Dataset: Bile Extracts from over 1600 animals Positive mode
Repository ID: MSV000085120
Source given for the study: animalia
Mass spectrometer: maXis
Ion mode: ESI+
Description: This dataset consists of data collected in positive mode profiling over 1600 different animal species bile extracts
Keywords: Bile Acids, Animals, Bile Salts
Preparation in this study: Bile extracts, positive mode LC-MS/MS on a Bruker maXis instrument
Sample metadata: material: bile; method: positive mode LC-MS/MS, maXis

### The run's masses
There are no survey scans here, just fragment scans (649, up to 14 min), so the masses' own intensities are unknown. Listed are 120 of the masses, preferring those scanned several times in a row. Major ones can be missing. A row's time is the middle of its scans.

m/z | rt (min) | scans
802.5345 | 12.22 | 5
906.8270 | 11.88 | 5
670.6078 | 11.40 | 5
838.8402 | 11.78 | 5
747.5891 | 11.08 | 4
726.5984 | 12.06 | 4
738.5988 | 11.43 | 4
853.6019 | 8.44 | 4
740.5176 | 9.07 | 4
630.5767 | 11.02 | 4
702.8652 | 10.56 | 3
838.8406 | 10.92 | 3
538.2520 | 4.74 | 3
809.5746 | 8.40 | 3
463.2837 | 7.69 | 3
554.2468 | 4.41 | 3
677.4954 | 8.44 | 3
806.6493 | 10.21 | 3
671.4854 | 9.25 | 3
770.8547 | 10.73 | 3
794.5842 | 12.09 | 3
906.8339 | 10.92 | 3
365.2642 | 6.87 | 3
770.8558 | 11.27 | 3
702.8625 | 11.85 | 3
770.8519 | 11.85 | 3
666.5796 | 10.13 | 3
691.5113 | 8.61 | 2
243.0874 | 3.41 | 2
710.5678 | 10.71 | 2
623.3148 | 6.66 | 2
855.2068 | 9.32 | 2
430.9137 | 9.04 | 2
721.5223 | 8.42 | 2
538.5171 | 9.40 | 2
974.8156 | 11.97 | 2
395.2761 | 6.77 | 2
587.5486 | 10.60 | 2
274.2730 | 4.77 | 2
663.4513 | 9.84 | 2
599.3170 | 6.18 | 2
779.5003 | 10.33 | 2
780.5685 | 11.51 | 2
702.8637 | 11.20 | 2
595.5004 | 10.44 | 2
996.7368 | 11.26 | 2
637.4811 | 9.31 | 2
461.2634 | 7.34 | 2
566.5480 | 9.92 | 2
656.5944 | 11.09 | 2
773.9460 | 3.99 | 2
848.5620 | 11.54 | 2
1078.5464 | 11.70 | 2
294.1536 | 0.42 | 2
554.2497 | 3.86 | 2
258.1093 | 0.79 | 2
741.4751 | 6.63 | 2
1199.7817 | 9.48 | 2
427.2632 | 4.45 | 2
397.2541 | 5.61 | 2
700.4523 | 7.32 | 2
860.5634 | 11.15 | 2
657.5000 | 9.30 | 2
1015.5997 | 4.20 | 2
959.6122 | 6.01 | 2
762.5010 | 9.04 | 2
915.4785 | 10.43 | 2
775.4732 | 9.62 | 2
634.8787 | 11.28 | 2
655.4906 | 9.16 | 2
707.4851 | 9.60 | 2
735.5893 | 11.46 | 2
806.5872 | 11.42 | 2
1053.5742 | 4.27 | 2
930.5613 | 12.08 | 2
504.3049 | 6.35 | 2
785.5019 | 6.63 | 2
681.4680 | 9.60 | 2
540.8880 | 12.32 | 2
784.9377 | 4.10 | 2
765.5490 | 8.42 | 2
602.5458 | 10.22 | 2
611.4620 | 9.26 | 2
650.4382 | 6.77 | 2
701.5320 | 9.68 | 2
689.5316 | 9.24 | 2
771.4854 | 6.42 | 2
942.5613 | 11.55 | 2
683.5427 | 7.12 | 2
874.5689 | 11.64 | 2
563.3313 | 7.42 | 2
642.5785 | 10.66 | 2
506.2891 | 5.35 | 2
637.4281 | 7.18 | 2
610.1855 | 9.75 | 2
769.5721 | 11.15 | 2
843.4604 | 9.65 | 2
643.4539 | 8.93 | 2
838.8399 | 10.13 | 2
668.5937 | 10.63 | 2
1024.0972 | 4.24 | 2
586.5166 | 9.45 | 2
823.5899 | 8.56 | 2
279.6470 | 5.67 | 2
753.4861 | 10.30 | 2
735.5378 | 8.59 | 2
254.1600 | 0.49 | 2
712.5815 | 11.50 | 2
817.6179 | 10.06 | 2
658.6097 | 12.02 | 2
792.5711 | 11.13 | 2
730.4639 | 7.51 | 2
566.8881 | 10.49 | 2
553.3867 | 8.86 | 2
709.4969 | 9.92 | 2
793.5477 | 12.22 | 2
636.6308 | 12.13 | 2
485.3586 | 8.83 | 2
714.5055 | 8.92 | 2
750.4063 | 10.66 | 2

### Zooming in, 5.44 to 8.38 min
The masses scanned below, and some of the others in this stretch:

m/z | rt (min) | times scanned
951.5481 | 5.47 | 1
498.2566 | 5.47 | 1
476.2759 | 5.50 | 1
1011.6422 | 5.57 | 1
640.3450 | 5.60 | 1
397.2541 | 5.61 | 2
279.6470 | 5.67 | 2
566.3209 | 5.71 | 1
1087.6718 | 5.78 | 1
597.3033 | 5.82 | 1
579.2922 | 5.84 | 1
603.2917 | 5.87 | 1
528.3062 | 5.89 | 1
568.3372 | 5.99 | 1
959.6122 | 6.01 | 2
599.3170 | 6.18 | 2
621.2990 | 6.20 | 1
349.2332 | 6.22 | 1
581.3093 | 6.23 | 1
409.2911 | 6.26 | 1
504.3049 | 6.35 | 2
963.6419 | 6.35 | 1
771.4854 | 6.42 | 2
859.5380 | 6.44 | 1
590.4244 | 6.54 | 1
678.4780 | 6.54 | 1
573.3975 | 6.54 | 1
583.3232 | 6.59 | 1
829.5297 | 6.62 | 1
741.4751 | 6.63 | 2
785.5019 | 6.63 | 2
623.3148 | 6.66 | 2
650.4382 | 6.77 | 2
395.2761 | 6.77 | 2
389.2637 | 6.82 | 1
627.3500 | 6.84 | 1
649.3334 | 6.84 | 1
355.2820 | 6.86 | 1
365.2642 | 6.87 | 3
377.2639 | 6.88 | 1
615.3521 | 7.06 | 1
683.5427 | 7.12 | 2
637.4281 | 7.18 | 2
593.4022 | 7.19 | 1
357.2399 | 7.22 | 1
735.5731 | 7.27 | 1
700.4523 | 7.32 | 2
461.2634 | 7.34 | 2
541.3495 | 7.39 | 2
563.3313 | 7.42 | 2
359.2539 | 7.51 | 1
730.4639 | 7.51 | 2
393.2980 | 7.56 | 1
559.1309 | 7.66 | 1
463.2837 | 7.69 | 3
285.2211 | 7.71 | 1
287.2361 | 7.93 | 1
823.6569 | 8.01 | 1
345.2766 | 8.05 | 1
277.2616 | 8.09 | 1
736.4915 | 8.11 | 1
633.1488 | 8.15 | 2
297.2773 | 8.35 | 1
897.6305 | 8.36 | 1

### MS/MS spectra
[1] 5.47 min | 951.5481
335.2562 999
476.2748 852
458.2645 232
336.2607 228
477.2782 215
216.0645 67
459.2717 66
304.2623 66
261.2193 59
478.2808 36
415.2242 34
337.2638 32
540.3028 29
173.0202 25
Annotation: Probably LPE 18:3, C23H42NO7P, as [2M+H]+. This ion alone may not settle the call. (p = 0.76).
Annotated peaks:
  304.2623 C20H34NO+
  261.2193 C18H29O+

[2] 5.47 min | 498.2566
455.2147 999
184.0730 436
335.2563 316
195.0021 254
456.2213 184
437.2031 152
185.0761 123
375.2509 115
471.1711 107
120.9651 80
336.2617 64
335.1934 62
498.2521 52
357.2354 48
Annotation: Appears at about the same time as scan 1, and together they fit one molecule, C23H42NO7P, as [2M+H]+ there and [M+Na]+ here. Tentatively the lipid LPE 18:3 (C23H42NO7P, [M+Na]+). (p = 0.61).
Annotated peaks:
  498.2521 C23H42NNaO7P+ (precursor)
  455.2147 C21H37NaO7P+
  437.2031 C21H35NaO6P+
  375.2509 C21H36NaO4+
  335.1934 C14H33NaO5P+
  195.0021 C3H9NaO6P+

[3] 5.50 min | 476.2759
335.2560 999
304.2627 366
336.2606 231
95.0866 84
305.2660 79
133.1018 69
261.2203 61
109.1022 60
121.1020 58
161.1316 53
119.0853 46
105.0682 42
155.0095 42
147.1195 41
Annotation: Comes out with scan 1, and together they fit one molecule, C23H42NO7P, as [2M+H]+ there and [M+H]+ here. LPE 18:3, C23H42NO7P, [M+H]+; lysophosphatidylethanolamine by its class-specific fragments.
Annotated peaks:
  335.2560 C21H35O3+
  304.2627 C20H34NO+
  261.2203 C18H29O+
  161.1316 C12H17+
  155.0095 C3H8O5P+
  133.1018 C10H13+
  121.1020 C9H13+
  119.0853 C9H11+
  109.1022 C8H13+
  105.0682 C8H9+
  95.0866 C7H11+

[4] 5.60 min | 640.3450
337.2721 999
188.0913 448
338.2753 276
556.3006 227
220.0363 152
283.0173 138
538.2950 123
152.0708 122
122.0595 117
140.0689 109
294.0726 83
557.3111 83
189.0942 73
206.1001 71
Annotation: Ion C29H55NO12P+, likely [M+H]+ of C29H54NO12P; structure open. (p = 0.96). Likely class: Glycerophospholipids.
Chance of each structure for C29H54NO12P [M+H]+:
  CCCCCC=CCC=CCCCCCCCC(=O)OCC(O)COP(=O)(O)OCCNCC1(O)OCC(O)C(O)C1O: 44%
  CCCCCC=CCC=CCCCCCCCC(=O)OC(CO)COP(=O)(O)OCCNCC1(O)OCC(O)C(O)C1O: 27%
  Hexosyl LPE 18:2, CCCCCC=CCC=CCCCCCCCC(=O)OC(CO)COP(=O)(O)OCCNC1OC(CO)C(O)C(O)C1O: 6%
  something else: 23%
Annotated peaks:
  556.3006 C28H47NO8P+
  337.2721 C21H37O3+
  220.0363 C7H11NO5P+
  206.1001 C8H16NO5+
  188.0913 C8H14NO4+
  152.0708 C8H10NO2+
  140.0689 C7H10NO2+
  122.0595 C7H8NO+

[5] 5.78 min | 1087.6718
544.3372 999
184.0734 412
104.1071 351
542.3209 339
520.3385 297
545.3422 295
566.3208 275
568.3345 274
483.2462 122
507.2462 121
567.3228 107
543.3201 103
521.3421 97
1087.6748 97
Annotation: Composition C56H101N2O14P2+; not identified further. Much of the strong signal is not assigned to this ion.

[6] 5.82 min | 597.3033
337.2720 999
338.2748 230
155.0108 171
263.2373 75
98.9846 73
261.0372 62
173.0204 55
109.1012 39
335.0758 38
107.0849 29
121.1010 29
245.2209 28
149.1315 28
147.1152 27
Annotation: Tentatively the lipid LPI 18:2 (C27H49O12P, [M+H]+). (p = 0.67).
Annotated peaks:
  337.2720 C21H37O3+
  263.2373 C18H31O+
  173.0204 C3H10O6P+
  98.9846 H4O4P+

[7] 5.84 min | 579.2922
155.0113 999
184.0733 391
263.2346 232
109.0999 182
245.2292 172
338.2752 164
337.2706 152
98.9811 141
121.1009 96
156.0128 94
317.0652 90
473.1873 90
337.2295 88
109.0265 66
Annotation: Small ions: 121.1009 C9H13+.

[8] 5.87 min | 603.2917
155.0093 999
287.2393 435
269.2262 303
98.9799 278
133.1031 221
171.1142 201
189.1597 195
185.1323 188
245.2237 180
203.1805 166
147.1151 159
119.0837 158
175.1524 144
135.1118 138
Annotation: Tentative composition C29H48O11P+. (p = 0.69).
Annotated peaks:
  269.2262 C20H29+
  245.2237 C18H29+
  203.1805 C15H23+
  185.1323 C14H17+
  155.0093 C3H8O5P+
  147.1151 C11H15+
  119.0837 C9H11+

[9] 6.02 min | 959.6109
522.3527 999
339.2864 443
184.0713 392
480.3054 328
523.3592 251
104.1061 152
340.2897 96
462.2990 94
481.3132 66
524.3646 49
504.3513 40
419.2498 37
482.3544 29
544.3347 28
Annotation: Tentative composition C46H93N2O14P2+. (p = 0.76). Likely class: Glycerophospholipids.
Annotated peaks:
  339.2864 C21H39O3+
  184.0713 C5H15NO4P+
  104.1061 C5H14NO+

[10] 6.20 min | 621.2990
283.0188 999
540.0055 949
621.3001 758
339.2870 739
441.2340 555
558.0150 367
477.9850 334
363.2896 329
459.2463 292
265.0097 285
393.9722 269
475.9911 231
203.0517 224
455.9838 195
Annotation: Tentatively the lipid LPI 18:1 (C27H51O12P, [M+Na]+).

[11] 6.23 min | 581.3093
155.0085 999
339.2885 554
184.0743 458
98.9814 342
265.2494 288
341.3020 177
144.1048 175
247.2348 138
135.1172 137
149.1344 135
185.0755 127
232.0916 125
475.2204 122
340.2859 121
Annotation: Small ions: 135.1172 C10H15+.

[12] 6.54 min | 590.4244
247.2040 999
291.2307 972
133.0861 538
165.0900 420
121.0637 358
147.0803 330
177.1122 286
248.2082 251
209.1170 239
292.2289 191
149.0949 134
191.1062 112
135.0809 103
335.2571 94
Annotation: Tentatively CCCCCCCCCc1ccc(OCCOCCOCCOCCOCCOCCOCCOCCO)cc1 or a related isomer (C31H56O9, [M+NH4]+). (p = 0.52). Likely class: Benzene and substituted derivatives.
Chance of each structure for C31H56O9 [M+NH4]+:
  CCCCCCC(C)(C)c1ccc(OCCOCCOCCOCCOCCOCCOCCOCCO)cc1: 19%
  CCCCCCCCCc1ccc(OCCOCCOCCOCCOCCOCCOCCOCCO)cc1: 19%
  something else: 62%
Annotated peaks:
  292.2289 C18H30NO2+
  291.2307 C19H31O2+
  247.2040 C17H27O+
  209.1170 C12H17O3+
  191.1062 C12H15O2+
  165.0900 C10H13O2+
  149.0949 C10H13O+
  147.0803 C10H11O+
  135.0809 C9H11O+
  121.0637 C8H9O+

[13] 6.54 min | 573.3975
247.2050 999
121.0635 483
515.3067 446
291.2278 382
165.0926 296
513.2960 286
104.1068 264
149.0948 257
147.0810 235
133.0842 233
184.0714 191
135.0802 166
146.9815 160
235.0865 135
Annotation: Appears at about the same time as scan 12, and together they fit one molecule, C31H56O9, as [M+NH4]+ there and [M+H]+ here. That would make the ion C31H57O9+.
Chance of each structure for C31H56O9 [M+H]+:
  CCCCCCCCCc1ccc(OCCOCCOCCOCCOCCOCCOCCOCCO)cc1: 16%
  something else: 84%
Annotated peaks:
  247.2050 C17H27O+
  149.0948 C10H13O+
  147.0810 C10H11O+
  135.0802 C9H11O+
  121.0635 C8H9O+

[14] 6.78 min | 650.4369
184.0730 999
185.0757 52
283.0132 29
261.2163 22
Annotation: Tentatively the lipid PC 25:1;O (C33H64NO9P, [M+H]+). (p = 0.54).
Annotated peaks:
  184.0730 C5H15NO4P+

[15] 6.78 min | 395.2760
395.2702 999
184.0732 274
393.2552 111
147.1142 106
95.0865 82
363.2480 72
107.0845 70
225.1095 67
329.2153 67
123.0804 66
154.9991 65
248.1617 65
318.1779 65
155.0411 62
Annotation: Precursor loses CH4O to 363.2480. Small ions: 95.0865 C7H11+.

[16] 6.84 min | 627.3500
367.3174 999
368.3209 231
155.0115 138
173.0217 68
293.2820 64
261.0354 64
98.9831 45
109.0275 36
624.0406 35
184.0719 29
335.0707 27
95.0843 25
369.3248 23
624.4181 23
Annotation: Tentatively the lipid LPI 20:1 (C29H55O12P, [M+H]+). (p = 0.63).
Annotated peaks:
  367.3174 C23H43O3+
  293.2820 C20H37O+
  261.0354 C6H14O9P+
  98.9831 H4O4P+

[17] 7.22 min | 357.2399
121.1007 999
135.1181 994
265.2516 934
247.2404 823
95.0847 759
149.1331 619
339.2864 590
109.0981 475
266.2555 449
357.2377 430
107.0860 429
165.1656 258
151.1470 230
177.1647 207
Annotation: Tentative composition C23H33O3+. A better scan would help confirm this.

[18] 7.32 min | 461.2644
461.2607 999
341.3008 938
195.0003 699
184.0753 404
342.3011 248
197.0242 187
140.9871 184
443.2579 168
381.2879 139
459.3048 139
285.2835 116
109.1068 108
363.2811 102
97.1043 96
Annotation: Unknown.

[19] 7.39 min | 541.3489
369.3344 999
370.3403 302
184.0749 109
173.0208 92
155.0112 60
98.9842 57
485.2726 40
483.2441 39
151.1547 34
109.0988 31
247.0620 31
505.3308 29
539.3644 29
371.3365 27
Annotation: Probably LPG 20:0, C26H53O9P, as [M+H]+. (p = 0.76).
Annotated peaks:
  369.3344 C23H45O3+
  173.0208 C3H10O6P+
  98.9842 H4O4P+

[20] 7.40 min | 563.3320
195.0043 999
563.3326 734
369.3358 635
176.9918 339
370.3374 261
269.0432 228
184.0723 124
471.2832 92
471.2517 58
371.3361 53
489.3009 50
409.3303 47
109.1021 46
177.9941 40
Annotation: Elutes with scan 19, and together they fit one molecule, C26H53O9P, as [M+H]+ there and [M+Na]+ here. Tentatively the lipid LPG 20:0 (C26H53O9P, [M+Na]+). (p = 0.51).
Annotated peaks:
  563.3326 C26H53NaO9P+ (precursor)
  369.3358 C23H45O3+
  176.9918 C3H7NaO5P+
  109.1021 C8H13+

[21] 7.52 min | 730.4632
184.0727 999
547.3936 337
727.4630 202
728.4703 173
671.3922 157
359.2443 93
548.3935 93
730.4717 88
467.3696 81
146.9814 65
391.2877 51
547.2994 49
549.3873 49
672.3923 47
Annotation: Tentatively the lipid PS 32:3 (C38H68NO10P, [M+H]+). (p = 0.59).
Annotated peaks:
  730.4717 C38H69NO10P+ (precursor)
  671.3922 C35H60O10P+
  548.3935 C32H54NO6+
  547.2994 C27H48O9P+
  467.3696 C28H51O5+
  184.0727 C5H15NO4P+

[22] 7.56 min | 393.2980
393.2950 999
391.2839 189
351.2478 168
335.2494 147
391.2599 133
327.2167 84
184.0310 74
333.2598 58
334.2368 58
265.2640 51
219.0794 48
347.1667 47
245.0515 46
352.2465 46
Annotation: Tentative composition C24H41O4+. A better scan would help confirm this.

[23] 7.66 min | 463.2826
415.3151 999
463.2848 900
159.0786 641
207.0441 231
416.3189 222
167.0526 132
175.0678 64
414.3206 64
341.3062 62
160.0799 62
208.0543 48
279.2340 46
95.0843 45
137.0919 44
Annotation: Tentative composition C28H40NaO4+. A better scan would help confirm this.

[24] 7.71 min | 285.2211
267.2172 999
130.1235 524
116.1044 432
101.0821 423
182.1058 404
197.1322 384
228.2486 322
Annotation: Composition C20H29O+; not identified further. A better scan would help confirm this.

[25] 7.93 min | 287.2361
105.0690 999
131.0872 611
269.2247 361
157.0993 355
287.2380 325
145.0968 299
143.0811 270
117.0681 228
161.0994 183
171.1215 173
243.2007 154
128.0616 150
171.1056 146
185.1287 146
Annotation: Composition C20H31O+; not identified further.

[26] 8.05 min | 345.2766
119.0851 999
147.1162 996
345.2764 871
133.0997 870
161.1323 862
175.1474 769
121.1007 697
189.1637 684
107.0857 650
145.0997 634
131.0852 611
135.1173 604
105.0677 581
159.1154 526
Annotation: Probably FA 22:5 methyl ester, C23H36O2, as [M+H]+. (p = 0.78).
Annotated peaks:
  345.2764 C23H37O2+ (precursor)
  189.1637 C14H21+
  175.1474 C13H19+
  161.1323 C12H17+
  159.1154 C12H15+
  147.1162 C11H15+
  145.0997 C11H13+
  135.1173 C10H15+
  133.0997 C10H13+
  131.0852 C10H11+
  121.1007 C9H13+
  119.0851 C9H11+
  107.0857 C8H11+

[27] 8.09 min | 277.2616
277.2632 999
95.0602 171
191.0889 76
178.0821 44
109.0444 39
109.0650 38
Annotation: Tentative composition C18H33N2+. A better scan would help confirm this.

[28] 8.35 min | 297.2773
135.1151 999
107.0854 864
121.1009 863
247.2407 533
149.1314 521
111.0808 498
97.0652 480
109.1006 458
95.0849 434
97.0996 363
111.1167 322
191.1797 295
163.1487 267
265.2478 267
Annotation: Tentatively the lipid FA 18:1 methyl ester (C19H36O2, [M+H]+). (p = 0.56).
Annotated peaks:
  247.2407 C18H31+
  163.1487 C12H19+
  149.1314 C11H17+
  135.1151 C10H15+
  121.1009 C9H13+
  111.1167 C8H15+
  111.0808 C7H11O+
  109.1006 C8H13+
  107.0854 C8H11+
  97.0996 C7H13+
  97.0652 C6H9O+
  95.0849 C7H11+

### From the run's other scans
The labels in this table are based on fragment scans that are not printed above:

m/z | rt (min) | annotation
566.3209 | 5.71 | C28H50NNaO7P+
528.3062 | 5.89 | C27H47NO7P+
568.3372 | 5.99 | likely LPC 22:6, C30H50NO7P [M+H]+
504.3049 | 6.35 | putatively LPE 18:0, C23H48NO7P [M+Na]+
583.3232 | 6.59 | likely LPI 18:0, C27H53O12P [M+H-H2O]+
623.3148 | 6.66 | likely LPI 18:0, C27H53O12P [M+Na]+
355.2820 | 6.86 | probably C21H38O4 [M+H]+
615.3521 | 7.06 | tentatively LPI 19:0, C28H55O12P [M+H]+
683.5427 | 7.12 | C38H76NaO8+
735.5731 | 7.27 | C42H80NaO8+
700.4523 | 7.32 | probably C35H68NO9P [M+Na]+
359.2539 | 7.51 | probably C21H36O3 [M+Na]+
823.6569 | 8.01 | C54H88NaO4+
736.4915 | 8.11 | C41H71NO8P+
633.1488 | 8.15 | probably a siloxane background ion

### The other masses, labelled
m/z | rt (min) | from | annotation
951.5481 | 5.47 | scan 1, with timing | probably [2M+H]+ of the molecule that gives 476.2759 (LPE 18:3)
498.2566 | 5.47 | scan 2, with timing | probably [M+Na]+ of the molecule that gives 476.2759 (LPE 18:3)
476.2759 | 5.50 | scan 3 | LPE 18:3, C23H42NO7P [M+H]+
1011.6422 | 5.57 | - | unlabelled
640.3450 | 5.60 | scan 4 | probably C29H54NO12P [M+H]+
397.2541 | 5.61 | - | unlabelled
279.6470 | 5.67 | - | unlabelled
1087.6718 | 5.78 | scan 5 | probably C56H101N2O14P2+ (the spectrum may be mixed)
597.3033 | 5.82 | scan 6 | tentatively LPI 18:2, C27H49O12P [M+H]+
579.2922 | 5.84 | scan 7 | unlabelled
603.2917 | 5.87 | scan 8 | tentatively C29H48O11P+
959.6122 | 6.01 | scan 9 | tentatively C46H93N2O14P2+
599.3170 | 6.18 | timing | probably [M+H]+ of the molecule that gives 621.2990 (tentatively LPI 18:1)
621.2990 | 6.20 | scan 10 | tentatively LPI 18:1, C27H51O12P [M+Na]+
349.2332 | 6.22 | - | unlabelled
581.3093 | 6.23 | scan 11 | unlabelled
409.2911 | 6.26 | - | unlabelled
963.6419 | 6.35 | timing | probably [2M+H]+ of the molecule that gives 504.3049 (putatively LPE 18:0)
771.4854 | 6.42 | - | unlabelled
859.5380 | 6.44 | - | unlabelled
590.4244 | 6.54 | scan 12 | tentatively CCCCCCCCCc1ccc(OCCOCCOCCOCCOCCOCCOCCOCCO)cc1 or an isomer, C31H56O9 [M+NH4]+, usually a lab contaminant
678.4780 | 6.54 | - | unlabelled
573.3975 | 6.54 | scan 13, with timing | probably [M+H]+ of the molecule that gives 590.4244 (tentatively CCCCCCCCCc1ccc(OCCOCCOCCOCCOCCOCCOCCOCCO)cc1 or an isomer), usually a lab contaminant
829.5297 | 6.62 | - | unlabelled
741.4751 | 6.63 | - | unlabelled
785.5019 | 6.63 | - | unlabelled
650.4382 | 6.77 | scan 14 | tentatively PC 25:1;O, C33H64NO9P [M+H]+
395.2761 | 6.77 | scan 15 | unlabelled
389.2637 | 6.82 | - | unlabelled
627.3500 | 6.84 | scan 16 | tentatively LPI 20:1, C29H55O12P [M+H]+
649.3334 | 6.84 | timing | probably [M+Na]+ of the molecule that gives 627.3500 (tentatively LPI 20:1)
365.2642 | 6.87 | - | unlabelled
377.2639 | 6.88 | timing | probably [M+Na]+ of the molecule that gives 355.2820 (C21H38O4)
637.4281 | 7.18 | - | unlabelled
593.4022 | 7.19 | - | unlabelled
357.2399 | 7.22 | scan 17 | tentatively C23H33O3+
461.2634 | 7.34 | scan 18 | unlabelled
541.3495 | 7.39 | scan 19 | likely LPG 20:0, C26H53O9P [M+H]+
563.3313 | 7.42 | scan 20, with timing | probably [M+Na]+ of the molecule that gives 541.3495 (likely LPG 20:0)
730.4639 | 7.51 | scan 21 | tentatively PS 32:3, C38H68NO10P [M+H]+
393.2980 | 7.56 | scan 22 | tentatively C24H41O4+
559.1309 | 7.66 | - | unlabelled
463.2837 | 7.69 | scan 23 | tentatively C28H40NaO4+
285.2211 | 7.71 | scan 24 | probably C20H29O+
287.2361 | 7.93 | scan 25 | probably C20H31O+
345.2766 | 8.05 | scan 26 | likely FA 22:5 methyl ester, C23H36O2 [M+H]+
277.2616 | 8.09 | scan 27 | tentatively C18H33N2+
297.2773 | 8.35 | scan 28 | tentatively FA 18:1 methyl ester, C19H36O2 [M+H]+
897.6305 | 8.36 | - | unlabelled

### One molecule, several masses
- At 5.50 min, 3 masses probably come from one molecule, LPE 18:3 (C23H42NO7P): 476.2759 [M+H]+, 498.2566 [M+Na]+ and 951.5481 [2M+H]+.
- At 6.20 min, 2 masses probably come from one molecule, tentatively LPI 18:1 (C27H51O12P): 621.2990 [M+Na]+ and 599.3170 [M+H]+.
- At 6.35 min, 2 masses probably come from one molecule, putatively LPE 18:0 (C23H48NO7P): 504.3049 [M+Na]+ and 963.6419 [2M+H]+.
- At 6.54 min, 2 masses probably come from one molecule, tentatively CCCCCCCCCc1ccc(OCCOCCOCCOCCOCCOCCOCCOCCO)cc1 or an isomer (C31H56O9), usually a lab contaminant: 590.4244 [M+NH4]+ and 573.3975 [M+H]+.
- At 6.84 min, 2 masses probably come from one molecule, tentatively LPI 20:1 (C29H55O12P): 627.3500 [M+H]+ and 649.3334 [M+Na]+.
- At 6.86 min, 2 masses probably come from one molecule, C21H38O4: 355.2820 [M+H]+ and 377.2639 [M+Na]+.
- At 7.39 min, 2 masses probably come from one molecule, likely LPG 20:0 (C26H53O9P): 541.3495 [M+H]+ and 563.3313 [M+Na]+.